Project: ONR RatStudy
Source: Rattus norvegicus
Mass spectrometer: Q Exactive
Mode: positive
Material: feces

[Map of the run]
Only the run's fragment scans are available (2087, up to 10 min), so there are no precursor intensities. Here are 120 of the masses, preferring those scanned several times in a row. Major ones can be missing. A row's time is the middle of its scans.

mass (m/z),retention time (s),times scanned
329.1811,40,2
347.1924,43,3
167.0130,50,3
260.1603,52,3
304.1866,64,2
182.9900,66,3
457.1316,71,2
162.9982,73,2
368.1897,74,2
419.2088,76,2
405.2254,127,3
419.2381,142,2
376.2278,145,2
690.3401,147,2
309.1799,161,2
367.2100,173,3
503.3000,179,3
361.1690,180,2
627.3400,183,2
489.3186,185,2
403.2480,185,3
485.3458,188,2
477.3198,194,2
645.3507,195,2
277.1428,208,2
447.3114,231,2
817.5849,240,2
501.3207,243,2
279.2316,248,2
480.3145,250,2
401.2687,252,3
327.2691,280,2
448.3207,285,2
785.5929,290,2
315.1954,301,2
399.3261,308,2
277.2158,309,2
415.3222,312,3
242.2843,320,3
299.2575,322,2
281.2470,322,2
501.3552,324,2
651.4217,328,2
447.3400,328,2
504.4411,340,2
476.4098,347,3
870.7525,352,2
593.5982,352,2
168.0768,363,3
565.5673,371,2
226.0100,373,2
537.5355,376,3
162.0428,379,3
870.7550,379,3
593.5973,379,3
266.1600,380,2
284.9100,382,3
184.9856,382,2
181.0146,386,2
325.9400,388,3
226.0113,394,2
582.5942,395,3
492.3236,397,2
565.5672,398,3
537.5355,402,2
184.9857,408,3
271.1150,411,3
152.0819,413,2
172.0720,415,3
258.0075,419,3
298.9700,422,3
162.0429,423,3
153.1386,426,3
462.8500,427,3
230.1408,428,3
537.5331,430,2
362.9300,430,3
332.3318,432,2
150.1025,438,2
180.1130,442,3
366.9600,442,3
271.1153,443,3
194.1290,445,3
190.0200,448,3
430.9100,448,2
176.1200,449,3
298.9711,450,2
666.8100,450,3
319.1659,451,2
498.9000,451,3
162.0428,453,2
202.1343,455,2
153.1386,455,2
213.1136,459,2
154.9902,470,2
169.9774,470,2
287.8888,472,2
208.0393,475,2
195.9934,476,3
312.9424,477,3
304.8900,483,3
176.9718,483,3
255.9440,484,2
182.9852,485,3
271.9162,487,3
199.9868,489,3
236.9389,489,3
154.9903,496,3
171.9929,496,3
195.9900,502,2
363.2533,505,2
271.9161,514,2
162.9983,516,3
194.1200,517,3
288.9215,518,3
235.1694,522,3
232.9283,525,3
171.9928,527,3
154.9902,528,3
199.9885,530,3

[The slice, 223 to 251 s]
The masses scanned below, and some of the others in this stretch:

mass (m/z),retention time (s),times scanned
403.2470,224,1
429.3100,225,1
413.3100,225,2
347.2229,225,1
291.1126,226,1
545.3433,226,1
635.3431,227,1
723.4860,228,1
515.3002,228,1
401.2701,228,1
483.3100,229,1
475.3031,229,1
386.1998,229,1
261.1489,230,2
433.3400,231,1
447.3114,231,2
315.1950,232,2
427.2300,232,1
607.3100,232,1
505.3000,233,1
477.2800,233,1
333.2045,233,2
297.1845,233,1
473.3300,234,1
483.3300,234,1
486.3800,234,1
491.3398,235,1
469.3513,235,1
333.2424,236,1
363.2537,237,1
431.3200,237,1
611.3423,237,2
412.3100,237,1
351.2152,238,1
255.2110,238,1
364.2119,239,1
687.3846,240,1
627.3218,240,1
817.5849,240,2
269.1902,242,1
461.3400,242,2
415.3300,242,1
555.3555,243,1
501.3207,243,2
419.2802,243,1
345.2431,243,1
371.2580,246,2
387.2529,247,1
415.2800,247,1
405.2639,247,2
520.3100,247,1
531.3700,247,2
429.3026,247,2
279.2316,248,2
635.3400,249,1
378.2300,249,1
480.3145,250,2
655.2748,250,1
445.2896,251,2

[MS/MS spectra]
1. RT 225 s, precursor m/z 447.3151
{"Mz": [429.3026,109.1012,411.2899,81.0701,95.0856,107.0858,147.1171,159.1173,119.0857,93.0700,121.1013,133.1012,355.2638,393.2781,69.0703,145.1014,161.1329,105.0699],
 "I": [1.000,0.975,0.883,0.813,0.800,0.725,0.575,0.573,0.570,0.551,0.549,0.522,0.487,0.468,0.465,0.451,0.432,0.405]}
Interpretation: Mass differences fit H2O to 429.3026. Small ions: 161.1329 C12H17+, 159.1173 C12H15+, 147.1171 C11H15+, 145.1014 C11H13+, 133.1012 C10H13+, 121.1013 C9H13+, 119.0857 C9H11+, 109.1012 C8H13+, 107.0858 C8H11+, 105.0699 C8H9+, 95.0856 C7H11+, 93.0700 C7H9+, 81.0701 C6H9+, 69.0703 C5H9+. No confident formula. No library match.

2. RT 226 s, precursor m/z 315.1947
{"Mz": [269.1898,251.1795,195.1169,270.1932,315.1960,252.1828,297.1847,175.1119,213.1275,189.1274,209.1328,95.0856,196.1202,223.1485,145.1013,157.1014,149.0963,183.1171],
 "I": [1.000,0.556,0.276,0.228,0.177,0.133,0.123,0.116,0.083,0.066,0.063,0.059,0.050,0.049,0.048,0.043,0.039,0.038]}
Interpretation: The ion is C20H27O3+. (p = 1.00). Class: Prenol lipids.
Assigned peaks:
m/z 95.0856 C7H11+
m/z 145.1013 C11H13+
m/z 157.1014 C12H13+
m/z 175.1119 C12H15O+
m/z 189.1274 C13H17O+
m/z 195.1169 C15H15+
m/z 209.1328 C16H17+
m/z 213.1275 C15H17O+
m/z 223.1485 C17H19+ loss of C3H8O3
m/z 251.1795 C19H23+ loss of CH2O2 + H2O
m/z 269.1898 C19H25O+ loss of CH2O2
m/z 297.1847 C20H25O2+ loss of H2O
m/z 315.1960 precursor

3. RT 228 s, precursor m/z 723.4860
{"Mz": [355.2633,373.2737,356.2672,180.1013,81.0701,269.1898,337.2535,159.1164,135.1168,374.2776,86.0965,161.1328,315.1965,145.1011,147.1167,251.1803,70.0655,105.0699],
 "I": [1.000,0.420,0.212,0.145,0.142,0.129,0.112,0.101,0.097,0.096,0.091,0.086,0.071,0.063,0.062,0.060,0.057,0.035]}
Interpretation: Small ions: 161.1328 C12H17+, 159.1164 C12H15+, 147.1167 C11H15+, 145.1011 C11H13+, 135.1168 C10H15+, 86.0965 C5H12N+, 81.0701 C6H9+, 70.0655 C4H8N+. No confident formula. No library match.

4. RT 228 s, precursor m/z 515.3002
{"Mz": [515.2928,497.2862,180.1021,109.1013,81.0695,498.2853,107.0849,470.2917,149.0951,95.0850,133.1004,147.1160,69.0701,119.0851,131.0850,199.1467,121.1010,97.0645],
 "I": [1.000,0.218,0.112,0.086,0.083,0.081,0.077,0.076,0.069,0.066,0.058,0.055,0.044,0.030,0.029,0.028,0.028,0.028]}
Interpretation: Small ions: 121.1010 C9H13+, 119.0851 C9H11+, 109.1013 C8H13+, 95.0850 C7H11+, 81.0695 C6H9+, 69.0701 C5H9+. No confident formula. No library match.

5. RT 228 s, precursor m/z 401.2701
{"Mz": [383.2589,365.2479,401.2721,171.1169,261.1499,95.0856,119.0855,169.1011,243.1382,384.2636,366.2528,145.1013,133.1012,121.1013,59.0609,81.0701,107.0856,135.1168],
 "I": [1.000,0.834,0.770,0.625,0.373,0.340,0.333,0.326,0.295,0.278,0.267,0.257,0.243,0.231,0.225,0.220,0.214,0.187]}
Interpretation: Level 3: related to the [M+H-H2O]+ ion of a known compound, CC(C=CC(=O)O)C1CCC2C3C(=O)CC4CC(O)CCC4(C)C3CCC12C, with +CH2O (+30.0106 Da). That gives C25H37O4+. Treat the relationship as a lead only.
Assigned peaks:
m/z 107.0856 C8H11+
m/z 119.0855 C9H11+
m/z 133.1012 C10H13+
m/z 135.1168 C10H15+
m/z 145.1013 C11H13+
m/z 169.1011 C13H13+
m/z 171.1169 C13H15+
m/z 243.1382 C16H19O2+
m/z 261.1499 C16H21O3+
m/z 365.2479 C25H33O2+ loss of 2 H2O
m/z 383.2589 C25H35O3+ loss of H2O
m/z 401.2721 precursor

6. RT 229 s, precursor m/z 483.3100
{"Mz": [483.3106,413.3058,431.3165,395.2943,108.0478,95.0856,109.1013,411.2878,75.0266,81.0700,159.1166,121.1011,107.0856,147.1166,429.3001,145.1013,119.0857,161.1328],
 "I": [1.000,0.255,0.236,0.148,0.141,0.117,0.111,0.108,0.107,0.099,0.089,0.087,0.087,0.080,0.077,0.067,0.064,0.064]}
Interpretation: Best ion formula, uncertain: C28H44NaO5+. (p = 0.59).
Assigned peaks:
m/z 81.0700 C6H9+
m/z 95.0856 C7H11+
m/z 107.0856 C8H11+
m/z 109.1013 C8H13+
m/z 119.0857 C9H11+
m/z 121.1011 C9H13+
m/z 145.1013 C11H13+
m/z 147.1166 C11H15+
m/z 159.1166 C12H15+
m/z 161.1328 C12H17+
m/z 483.3106 precursor

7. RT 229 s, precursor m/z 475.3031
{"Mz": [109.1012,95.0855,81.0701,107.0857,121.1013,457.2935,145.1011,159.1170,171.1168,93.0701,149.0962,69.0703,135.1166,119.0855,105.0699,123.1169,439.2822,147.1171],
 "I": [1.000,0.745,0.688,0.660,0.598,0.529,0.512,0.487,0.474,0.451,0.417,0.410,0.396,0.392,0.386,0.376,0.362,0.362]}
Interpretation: Formula C28H42O6 ([M+H]+), rings plus double bonds: 8. No structure assigned.
Assigned peaks:
m/z 69.0703 C5H9+
m/z 81.0701 C6H9+
m/z 93.0701 C7H9+
m/z 95.0855 C7H11+
m/z 105.0699 C8H9+
m/z 107.0857 C8H11+
m/z 109.1012 C8H13+
m/z 119.0855 C9H11+
m/z 121.1013 C9H13+
m/z 123.1169 C9H15+
m/z 135.1166 C10H15+
m/z 145.1011 C11H13+
m/z 147.1171 C11H15+
m/z 149.0962 C10H13O+
m/z 159.1170 C12H15+
m/z 171.1168 C13H15+
m/z 439.2822 C28H39O4+ loss of 2 H2O
m/z 457.2935 C28H41O5+ loss of H2O

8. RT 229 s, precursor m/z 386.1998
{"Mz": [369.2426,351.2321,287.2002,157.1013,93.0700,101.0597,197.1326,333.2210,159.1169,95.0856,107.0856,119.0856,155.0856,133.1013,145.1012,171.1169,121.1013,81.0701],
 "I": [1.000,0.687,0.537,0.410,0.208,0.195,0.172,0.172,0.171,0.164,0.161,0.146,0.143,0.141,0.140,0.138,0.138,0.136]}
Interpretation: Small ions: 171.1169 C13H15+, 159.1169 C12H15+, 157.1013 C12H13+, 155.0856 C12H11+, 145.1012 C11H13+, 133.1013 C10H13+, 121.1013 C9H13+, 119.0856 C9H11+, 107.0856 C8H11+, 95.0856 C7H11+, 93.0700 C7H9+, 81.0701 C6H9+. No confident formula. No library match.

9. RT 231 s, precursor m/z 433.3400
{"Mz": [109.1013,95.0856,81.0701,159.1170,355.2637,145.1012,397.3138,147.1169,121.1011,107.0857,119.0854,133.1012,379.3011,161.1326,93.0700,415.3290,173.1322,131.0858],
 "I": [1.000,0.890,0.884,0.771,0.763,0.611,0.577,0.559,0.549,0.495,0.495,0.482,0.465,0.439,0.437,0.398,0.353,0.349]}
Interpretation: Mass differences fit H2O to 415.3290. Small ions: 173.1322 C13H17+, 161.1326 C12H17+, 159.1170 C12H15+, 147.1169 C11H15+, 145.1012 C11H13+, 133.1012 C10H13+, 131.0858 C10H11+, 121.1011 C9H13+, 119.0854 C9H11+, 109.1013 C8H13+, 107.0857 C8H11+, 95.0856 C7H11+, 93.0700 C7H9+, 81.0701 C6H9+. Formula candidates: C26H45N2O3+, score 0.48. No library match. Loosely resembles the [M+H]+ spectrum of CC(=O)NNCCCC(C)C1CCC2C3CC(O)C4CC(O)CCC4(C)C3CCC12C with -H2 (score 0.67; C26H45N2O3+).

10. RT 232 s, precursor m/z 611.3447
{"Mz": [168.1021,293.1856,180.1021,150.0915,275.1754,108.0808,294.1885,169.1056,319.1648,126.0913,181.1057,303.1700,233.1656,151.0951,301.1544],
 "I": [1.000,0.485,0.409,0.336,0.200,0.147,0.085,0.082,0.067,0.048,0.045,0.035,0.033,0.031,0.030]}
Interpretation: Best ion formula, uncertain: C33H47N4O7+. (p = 0.85). Class: Tetrapyrroles and derivatives.
Assigned peaks:
m/z 108.0808 C7H10N+
m/z 126.0913 C7H12NO+
m/z 150.0915 C9H12NO+
m/z 168.1021 C9H14NO2+
m/z 180.1021 C10H14NO2+
m/z 275.1754 C16H23N2O2+
m/z 293.1856 C16H25N2O3+
m/z 319.1648 C17H23N2O4+

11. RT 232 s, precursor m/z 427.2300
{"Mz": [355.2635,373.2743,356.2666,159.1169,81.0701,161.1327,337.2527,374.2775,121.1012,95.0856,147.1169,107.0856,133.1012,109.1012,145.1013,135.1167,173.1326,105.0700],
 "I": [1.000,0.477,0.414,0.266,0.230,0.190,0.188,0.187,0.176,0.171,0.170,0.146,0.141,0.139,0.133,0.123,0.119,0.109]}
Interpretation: Best ion formula, uncertain: C20H36NaO8+. Another ion of the same compound would help confirm this.

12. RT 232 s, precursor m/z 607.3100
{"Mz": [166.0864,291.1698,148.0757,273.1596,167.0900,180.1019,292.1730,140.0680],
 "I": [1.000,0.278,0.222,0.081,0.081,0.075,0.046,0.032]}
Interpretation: Best ion formula, uncertain: C33H43N4O7+. (p = 0.88). Class: Tetrapyrroles and derivatives.
Assigned peaks:
m/z 148.0757 C9H10NO+
m/z 166.0864 C9H12NO2+
m/z 180.1019 C10H14NO2+
m/z 273.1596 C16H21N2O2+
m/z 291.1698 C16H23N2O3+

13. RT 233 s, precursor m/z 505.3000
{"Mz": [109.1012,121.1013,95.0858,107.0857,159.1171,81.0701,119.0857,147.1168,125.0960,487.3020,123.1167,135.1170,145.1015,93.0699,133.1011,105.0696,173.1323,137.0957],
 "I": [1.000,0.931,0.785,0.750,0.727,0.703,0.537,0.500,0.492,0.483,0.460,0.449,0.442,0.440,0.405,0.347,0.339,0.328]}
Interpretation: Small ions: 173.1323 C13H17+, 159.1171 C12H15+, 147.1168 C11H15+, 145.1015 C11H13+, 135.1170 C10H15+, 133.1011 C10H13+, 123.1167 C9H15+, 121.1013 C9H13+, 119.0857 C9H11+, 109.1012 C8H13+, 107.0857 C8H11+, 105.0696 C8H9+, 95.0858 C7H11+, 93.0699 C7H9+, 81.0701 C6H9+. Formula candidates: C25H45O10+, score 0.38. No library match.

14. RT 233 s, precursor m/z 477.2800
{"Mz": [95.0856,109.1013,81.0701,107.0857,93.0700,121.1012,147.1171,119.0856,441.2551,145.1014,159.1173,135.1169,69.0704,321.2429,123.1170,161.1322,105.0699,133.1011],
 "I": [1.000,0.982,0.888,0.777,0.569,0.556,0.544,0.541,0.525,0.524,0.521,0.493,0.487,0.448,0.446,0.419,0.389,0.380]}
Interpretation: Small ions: 161.1322 C12H17+, 159.1173 C12H15+, 147.1171 C11H15+, 145.1014 C11H13+, 135.1169 C10H15+, 133.1011 C10H13+, 123.1170 C9H15+, 121.1012 C9H13+, 119.0856 C9H11+, 109.1013 C8H13+, 107.0857 C8H11+, 105.0699 C8H9+, 95.0856 C7H11+, 93.0700 C7H9+, 81.0701 C6H9+, 69.0704 C5H9+. Formula candidates: C22H41N2O9+, score 0.31; C26H41N2O4S+, score 0.11. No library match.

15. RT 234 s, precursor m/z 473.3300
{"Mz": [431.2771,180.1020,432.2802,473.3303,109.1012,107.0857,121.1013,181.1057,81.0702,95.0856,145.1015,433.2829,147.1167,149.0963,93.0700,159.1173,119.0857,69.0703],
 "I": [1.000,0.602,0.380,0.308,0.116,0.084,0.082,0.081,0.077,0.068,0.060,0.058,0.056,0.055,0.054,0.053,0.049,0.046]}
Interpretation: Best ion formula, uncertain: C29H45O5+. This scan alone may not settle the call. (p = 0.72).
Assigned peaks:
m/z 69.0703 C5H9+
m/z 81.0702 C6H9+
m/z 93.0700 C7H9+
m/z 95.0856 C7H11+
m/z 107.0857 C8H11+
m/z 109.1012 C8H13+
m/z 119.0857 C9H11+
m/z 121.1013 C9H13+
m/z 145.1015 C11H13+
m/z 147.1167 C11H15+
m/z 149.0963 C10H13O+
m/z 159.1173 C12H15+
m/z 431.2771 C26H39O5+ loss of C3H6
m/z 473.3303 precursor

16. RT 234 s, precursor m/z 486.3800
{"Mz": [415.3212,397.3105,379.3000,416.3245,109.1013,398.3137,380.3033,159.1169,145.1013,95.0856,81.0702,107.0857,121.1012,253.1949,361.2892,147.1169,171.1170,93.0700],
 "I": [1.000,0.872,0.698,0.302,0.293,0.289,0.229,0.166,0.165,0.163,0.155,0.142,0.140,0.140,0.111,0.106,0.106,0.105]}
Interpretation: Likely formula C27H48O6 ([M+NH4]+, ion C27H52NO6+). (p = 0.98). Class: Steroids and steroid derivatives.
Assigned peaks:
m/z 81.0702 C6H9+
m/z 93.0700 C7H9+
m/z 95.0856 C7H11+
m/z 107.0857 C8H11+
m/z 109.1013 C8H13+
m/z 121.1012 C9H13+
m/z 145.1013 C11H13+
m/z 147.1169 C11H15+
m/z 159.1169 C12H15+
m/z 171.1170 C13H15+
m/z 253.1949 C19H25+
m/z 397.3105 C27H41O2+
m/z 415.3212 C27H43O3+

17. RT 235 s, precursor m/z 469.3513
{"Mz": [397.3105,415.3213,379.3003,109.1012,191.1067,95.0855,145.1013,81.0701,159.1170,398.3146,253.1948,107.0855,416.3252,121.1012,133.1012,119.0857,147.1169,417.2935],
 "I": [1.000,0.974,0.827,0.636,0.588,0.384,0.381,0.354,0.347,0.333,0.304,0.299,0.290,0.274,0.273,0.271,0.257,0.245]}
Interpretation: Elutes with scan 16, and together they fit one molecule, C27H48O6, as [M+NH4]+ there and [M+H]+ here. So this ion is probably C27H49O6+.
Assigned peaks:
m/z 81.0701 C6H9+
m/z 95.0855 C7H11+
m/z 107.0855 C8H11+
m/z 109.1012 C8H13+
m/z 119.0857 C9H11+
m/z 121.1012 C9H13+
m/z 133.1012 C10H13+
m/z 145.1013 C11H13+
m/z 147.1169 C11H15+
m/z 159.1170 C12H15+
m/z 191.1067 C12H15O2+
m/z 253.1948 C19H25+
m/z 379.3003 C27H39O+
m/z 397.3105 C27H41O2+
m/z 415.3213 C27H43O3+ loss of 3 H2O

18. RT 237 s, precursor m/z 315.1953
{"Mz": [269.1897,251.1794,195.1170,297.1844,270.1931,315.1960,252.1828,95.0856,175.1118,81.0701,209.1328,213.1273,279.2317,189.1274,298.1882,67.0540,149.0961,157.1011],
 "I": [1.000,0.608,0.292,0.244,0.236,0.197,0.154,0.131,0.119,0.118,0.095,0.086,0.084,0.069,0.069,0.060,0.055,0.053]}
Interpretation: The ion is C20H27O3+. (p = 1.00). Class: Prenol lipids.
Assigned peaks:
m/z 67.0540 C5H7+
m/z 81.0701 C6H9+
m/z 95.0856 C7H11+
m/z 149.0961 C10H13O+
m/z 157.1011 C12H13+
m/z 175.1118 C12H15O+
m/z 189.1274 C13H17O+
m/z 195.1170 C15H15+
m/z 209.1328 C16H17+
m/z 213.1273 C15H17O+
m/z 251.1794 C19H23+ loss of CH2O2 + H2O
m/z 269.1897 C19H25O+ loss of CH2O2
m/z 297.1844 C20H25O2+ loss of H2O
m/z 315.1960 precursor

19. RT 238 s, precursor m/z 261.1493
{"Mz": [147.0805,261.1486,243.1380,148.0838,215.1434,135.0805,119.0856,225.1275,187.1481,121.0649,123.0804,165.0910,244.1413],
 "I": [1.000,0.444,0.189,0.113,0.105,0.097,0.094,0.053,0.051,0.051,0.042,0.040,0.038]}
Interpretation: The ion is C16H21O3+. (p = 1.00).
Assigned peaks:
m/z 119.0856 C9H11+
m/z 121.0649 C8H9O+
m/z 123.0804 C8H11O+
m/z 135.0805 C9H11O+
m/z 147.0805 C10H11O+
m/z 165.0910 C10H13O2+ loss of C6H8O
m/z 187.1481 C14H19+ loss of C2H2O3
m/z 215.1434 C15H19O+ loss of CH2O2
m/z 225.1275 C16H17O+ loss of 2 H2O
m/z 243.1380 C16H19O2+ loss of H2O
m/z 261.1486 precursor

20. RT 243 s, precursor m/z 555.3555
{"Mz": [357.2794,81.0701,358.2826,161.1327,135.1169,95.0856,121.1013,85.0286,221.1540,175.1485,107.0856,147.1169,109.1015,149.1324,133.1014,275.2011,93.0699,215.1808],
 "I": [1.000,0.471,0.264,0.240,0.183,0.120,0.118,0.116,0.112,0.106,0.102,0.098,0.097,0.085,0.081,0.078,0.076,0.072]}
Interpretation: Likely formula C30H50O9 ([M+H]+, ion C30H51O9+). This scan alone may not settle the call. (p = 0.86).
Structure candidates for C30H50O9 [M+H]+, most likely first:
CC(CCC(=O)O)C1CCC2C3CC(OC4OC(CO)C(O)C(O)C4O)C4CC(O)CCC4(C)C3CCC12C 8%
CC(CCC(=O)O)C1CCC2C3CCC4CC(OC5OC(CO)C(O)C(O)C5O)CCC4(C)C3CC(O)C12C 4%
something else 88%
Assigned peaks:
m/z 81.0701 C6H9+
m/z 85.0286 C4H5O2+
m/z 93.0699 C7H9+
m/z 95.0856 C7H11+
m/z 107.0856 C8H11+
m/z 109.1015 C8H13+
m/z 121.1013 C9H13+
m/z 133.1014 C10H13+
m/z 135.1169 C10H15+
m/z 147.1169 C11H15+
m/z 149.1324 C11H17+
m/z 161.1327 C12H17+
m/z 175.1485 C13H19+
m/z 215.1808 C16H23+
m/z 221.1540 C14H21O2+
m/z 275.2011 C18H27O2+
m/z 357.2794 C24H37O2+

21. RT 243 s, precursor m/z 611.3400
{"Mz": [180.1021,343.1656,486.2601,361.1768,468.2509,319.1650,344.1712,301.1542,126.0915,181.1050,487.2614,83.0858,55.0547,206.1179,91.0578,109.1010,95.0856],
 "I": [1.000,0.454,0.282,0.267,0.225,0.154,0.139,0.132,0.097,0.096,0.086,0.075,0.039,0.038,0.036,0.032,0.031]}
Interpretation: Likely formula C33H46N4O7 ([M+H]+, ion C33H47N4O7+). (p = 0.96). Class: Tetrapyrroles and derivatives.
Assigned peaks:
m/z 83.0858 C6H11+
m/z 126.0915 C7H12NO+
m/z 180.1021 C10H14NO2+
m/z 301.1542 C17H21N2O3+
m/z 319.1650 C17H23N2O4+
m/z 343.1656 C19H23N2O4+
m/z 361.1768 C19H25N2O5+
m/z 486.2601 C26H36N3O6+

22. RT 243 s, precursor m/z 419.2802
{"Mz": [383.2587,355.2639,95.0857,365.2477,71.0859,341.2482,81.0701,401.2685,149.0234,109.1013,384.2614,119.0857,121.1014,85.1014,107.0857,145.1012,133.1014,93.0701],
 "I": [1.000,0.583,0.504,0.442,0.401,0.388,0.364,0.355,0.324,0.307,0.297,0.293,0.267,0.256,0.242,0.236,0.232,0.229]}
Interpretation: The ion is C25H39O5+. (p = 1.00).
Assigned peaks:
m/z 71.0859 C5H11+
m/z 81.0701 C6H9+
m/z 85.1014 C6H13+
m/z 93.0701 C7H9+
m/z 95.0857 C7H11+
m/z 107.0857 C8H11+
m/z 109.1013 C8H13+
m/z 119.0857 C9H11+
m/z 121.1014 C9H13+
m/z 133.1014 C10H13+
m/z 145.1012 C11H13+
m/z 149.0234 C8H5O3+
m/z 341.2482 C23H33O2+ loss of C2H6O3
m/z 355.2639 C24H35O2+ loss of CH2O2 + H2O
m/z 365.2477 C25H33O2+ loss of 3 H2O
m/z 383.2587 C25H35O3+ loss of 2 H2O
m/z 401.2685 C25H37O4+ loss of H2O

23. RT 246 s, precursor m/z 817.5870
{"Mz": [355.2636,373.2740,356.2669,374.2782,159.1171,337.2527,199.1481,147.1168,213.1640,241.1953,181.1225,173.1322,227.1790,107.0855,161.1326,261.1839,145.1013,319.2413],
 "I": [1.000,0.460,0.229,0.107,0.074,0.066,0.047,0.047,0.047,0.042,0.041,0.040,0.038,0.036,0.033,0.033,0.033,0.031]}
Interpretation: The ion is C48H81O10+. (p = 1.00). Class: Steroids and steroid derivatives.
Assigned peaks:
m/z 147.1168 C11H15+
m/z 159.1171 C12H15+
m/z 181.1225 C11H17O2+
m/z 199.1481 C15H19+
m/z 213.1640 C16H21+
m/z 241.1953 C18H25+
m/z 337.2527 C24H33O+
m/z 355.2636 C24H35O2+
m/z 373.2740 C24H37O3+

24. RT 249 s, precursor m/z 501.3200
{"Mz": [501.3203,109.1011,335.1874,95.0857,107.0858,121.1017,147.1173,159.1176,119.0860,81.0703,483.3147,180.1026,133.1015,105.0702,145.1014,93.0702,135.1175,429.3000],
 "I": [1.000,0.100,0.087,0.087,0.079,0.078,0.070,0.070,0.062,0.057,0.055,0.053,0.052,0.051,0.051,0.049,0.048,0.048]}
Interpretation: The ion is C30H45O6+. (p = 0.99).
Assigned peaks:
m/z 81.0703 C6H9+
m/z 93.0702 C7H9+
m/z 95.0857 C7H11+
m/z 105.0702 C8H9+
m/z 107.0858 C8H11+
m/z 109.1011 C8H13+
m/z 119.0860 C9H11+
m/z 121.1017 C9H13+
m/z 133.1015 C10H13+
m/z 135.1175 C10H15+
m/z 145.1014 C11H13+
m/z 147.1173 C11H15+
m/z 159.1176 C12H15+
m/z 335.1874 C19H27O5+
m/z 429.3000 C27H41O4+ loss of C3H4O2
m/z 501.3203 precursor

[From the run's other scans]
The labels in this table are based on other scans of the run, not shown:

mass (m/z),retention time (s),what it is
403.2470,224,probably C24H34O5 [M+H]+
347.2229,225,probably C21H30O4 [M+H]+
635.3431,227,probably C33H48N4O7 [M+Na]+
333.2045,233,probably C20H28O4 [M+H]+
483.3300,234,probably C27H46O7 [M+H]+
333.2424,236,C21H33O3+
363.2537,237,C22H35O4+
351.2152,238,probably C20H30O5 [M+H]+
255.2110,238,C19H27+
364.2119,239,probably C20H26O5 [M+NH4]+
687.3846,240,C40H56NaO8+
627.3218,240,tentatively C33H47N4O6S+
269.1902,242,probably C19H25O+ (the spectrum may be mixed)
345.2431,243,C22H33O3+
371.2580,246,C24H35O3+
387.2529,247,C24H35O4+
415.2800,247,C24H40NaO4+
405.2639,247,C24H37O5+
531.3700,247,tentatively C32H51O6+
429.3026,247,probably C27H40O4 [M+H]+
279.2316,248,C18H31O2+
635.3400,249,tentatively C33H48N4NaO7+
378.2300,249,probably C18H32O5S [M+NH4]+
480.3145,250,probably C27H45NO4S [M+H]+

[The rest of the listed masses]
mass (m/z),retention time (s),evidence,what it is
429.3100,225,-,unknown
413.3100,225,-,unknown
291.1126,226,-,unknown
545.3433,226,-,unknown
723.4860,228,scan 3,unknown
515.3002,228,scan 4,unknown
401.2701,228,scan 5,C25H37O4+
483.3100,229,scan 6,tentatively C28H44NaO5+
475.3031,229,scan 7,probably C28H42O6 [M+H]+
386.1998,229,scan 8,unknown
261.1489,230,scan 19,C16H21O3+
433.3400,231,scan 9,unknown
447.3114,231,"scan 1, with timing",probably [M+H-2H2O]+ of the molecule that gives 483.3300 (C27H46O7)
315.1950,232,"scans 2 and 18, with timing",probably [M+H-H2O]+ of the molecule that gives 333.2045 (C20H28O4)
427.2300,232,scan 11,tentatively C20H36NaO8+
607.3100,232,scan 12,tentatively C33H43N4O7+
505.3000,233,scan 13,unknown
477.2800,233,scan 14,unknown
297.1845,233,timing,probably [M+H-2H2O]+ of the molecule that gives 333.2045 (C20H28O4)
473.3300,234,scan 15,tentatively C29H45O5+
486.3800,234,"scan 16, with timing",probably [M+NH4]+ of the molecule that gives 469.3513 (C27H48O6)
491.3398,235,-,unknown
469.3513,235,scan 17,probably C27H48O6 [M+H]+
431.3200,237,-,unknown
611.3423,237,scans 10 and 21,probably C33H46N4O7 [M+H]+
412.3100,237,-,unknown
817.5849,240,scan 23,C48H81O10+
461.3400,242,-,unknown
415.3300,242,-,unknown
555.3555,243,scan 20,probably C30H50O9 [M+H]+
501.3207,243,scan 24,C30H45O6+
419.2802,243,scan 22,C25H39O5+
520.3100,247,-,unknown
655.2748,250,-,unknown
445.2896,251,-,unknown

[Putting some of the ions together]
- At 233 s, 3 masses probably come from one molecule, C20H28O4: 333.2045 [M+H]+, 315.1950 [M+H-H2O]+ and 297.1845 [M+H-2H2O]+.
- At 234 s, 2 masses probably come from one molecule, C27H46O7: 483.3300 [M+H]+ and 447.3114 [M+H-2H2O]+.
- At 235 s, 2 masses probably come from one molecule, C27H48O6: 469.3513 [M+H]+ and 486.3800 [M+NH4]+.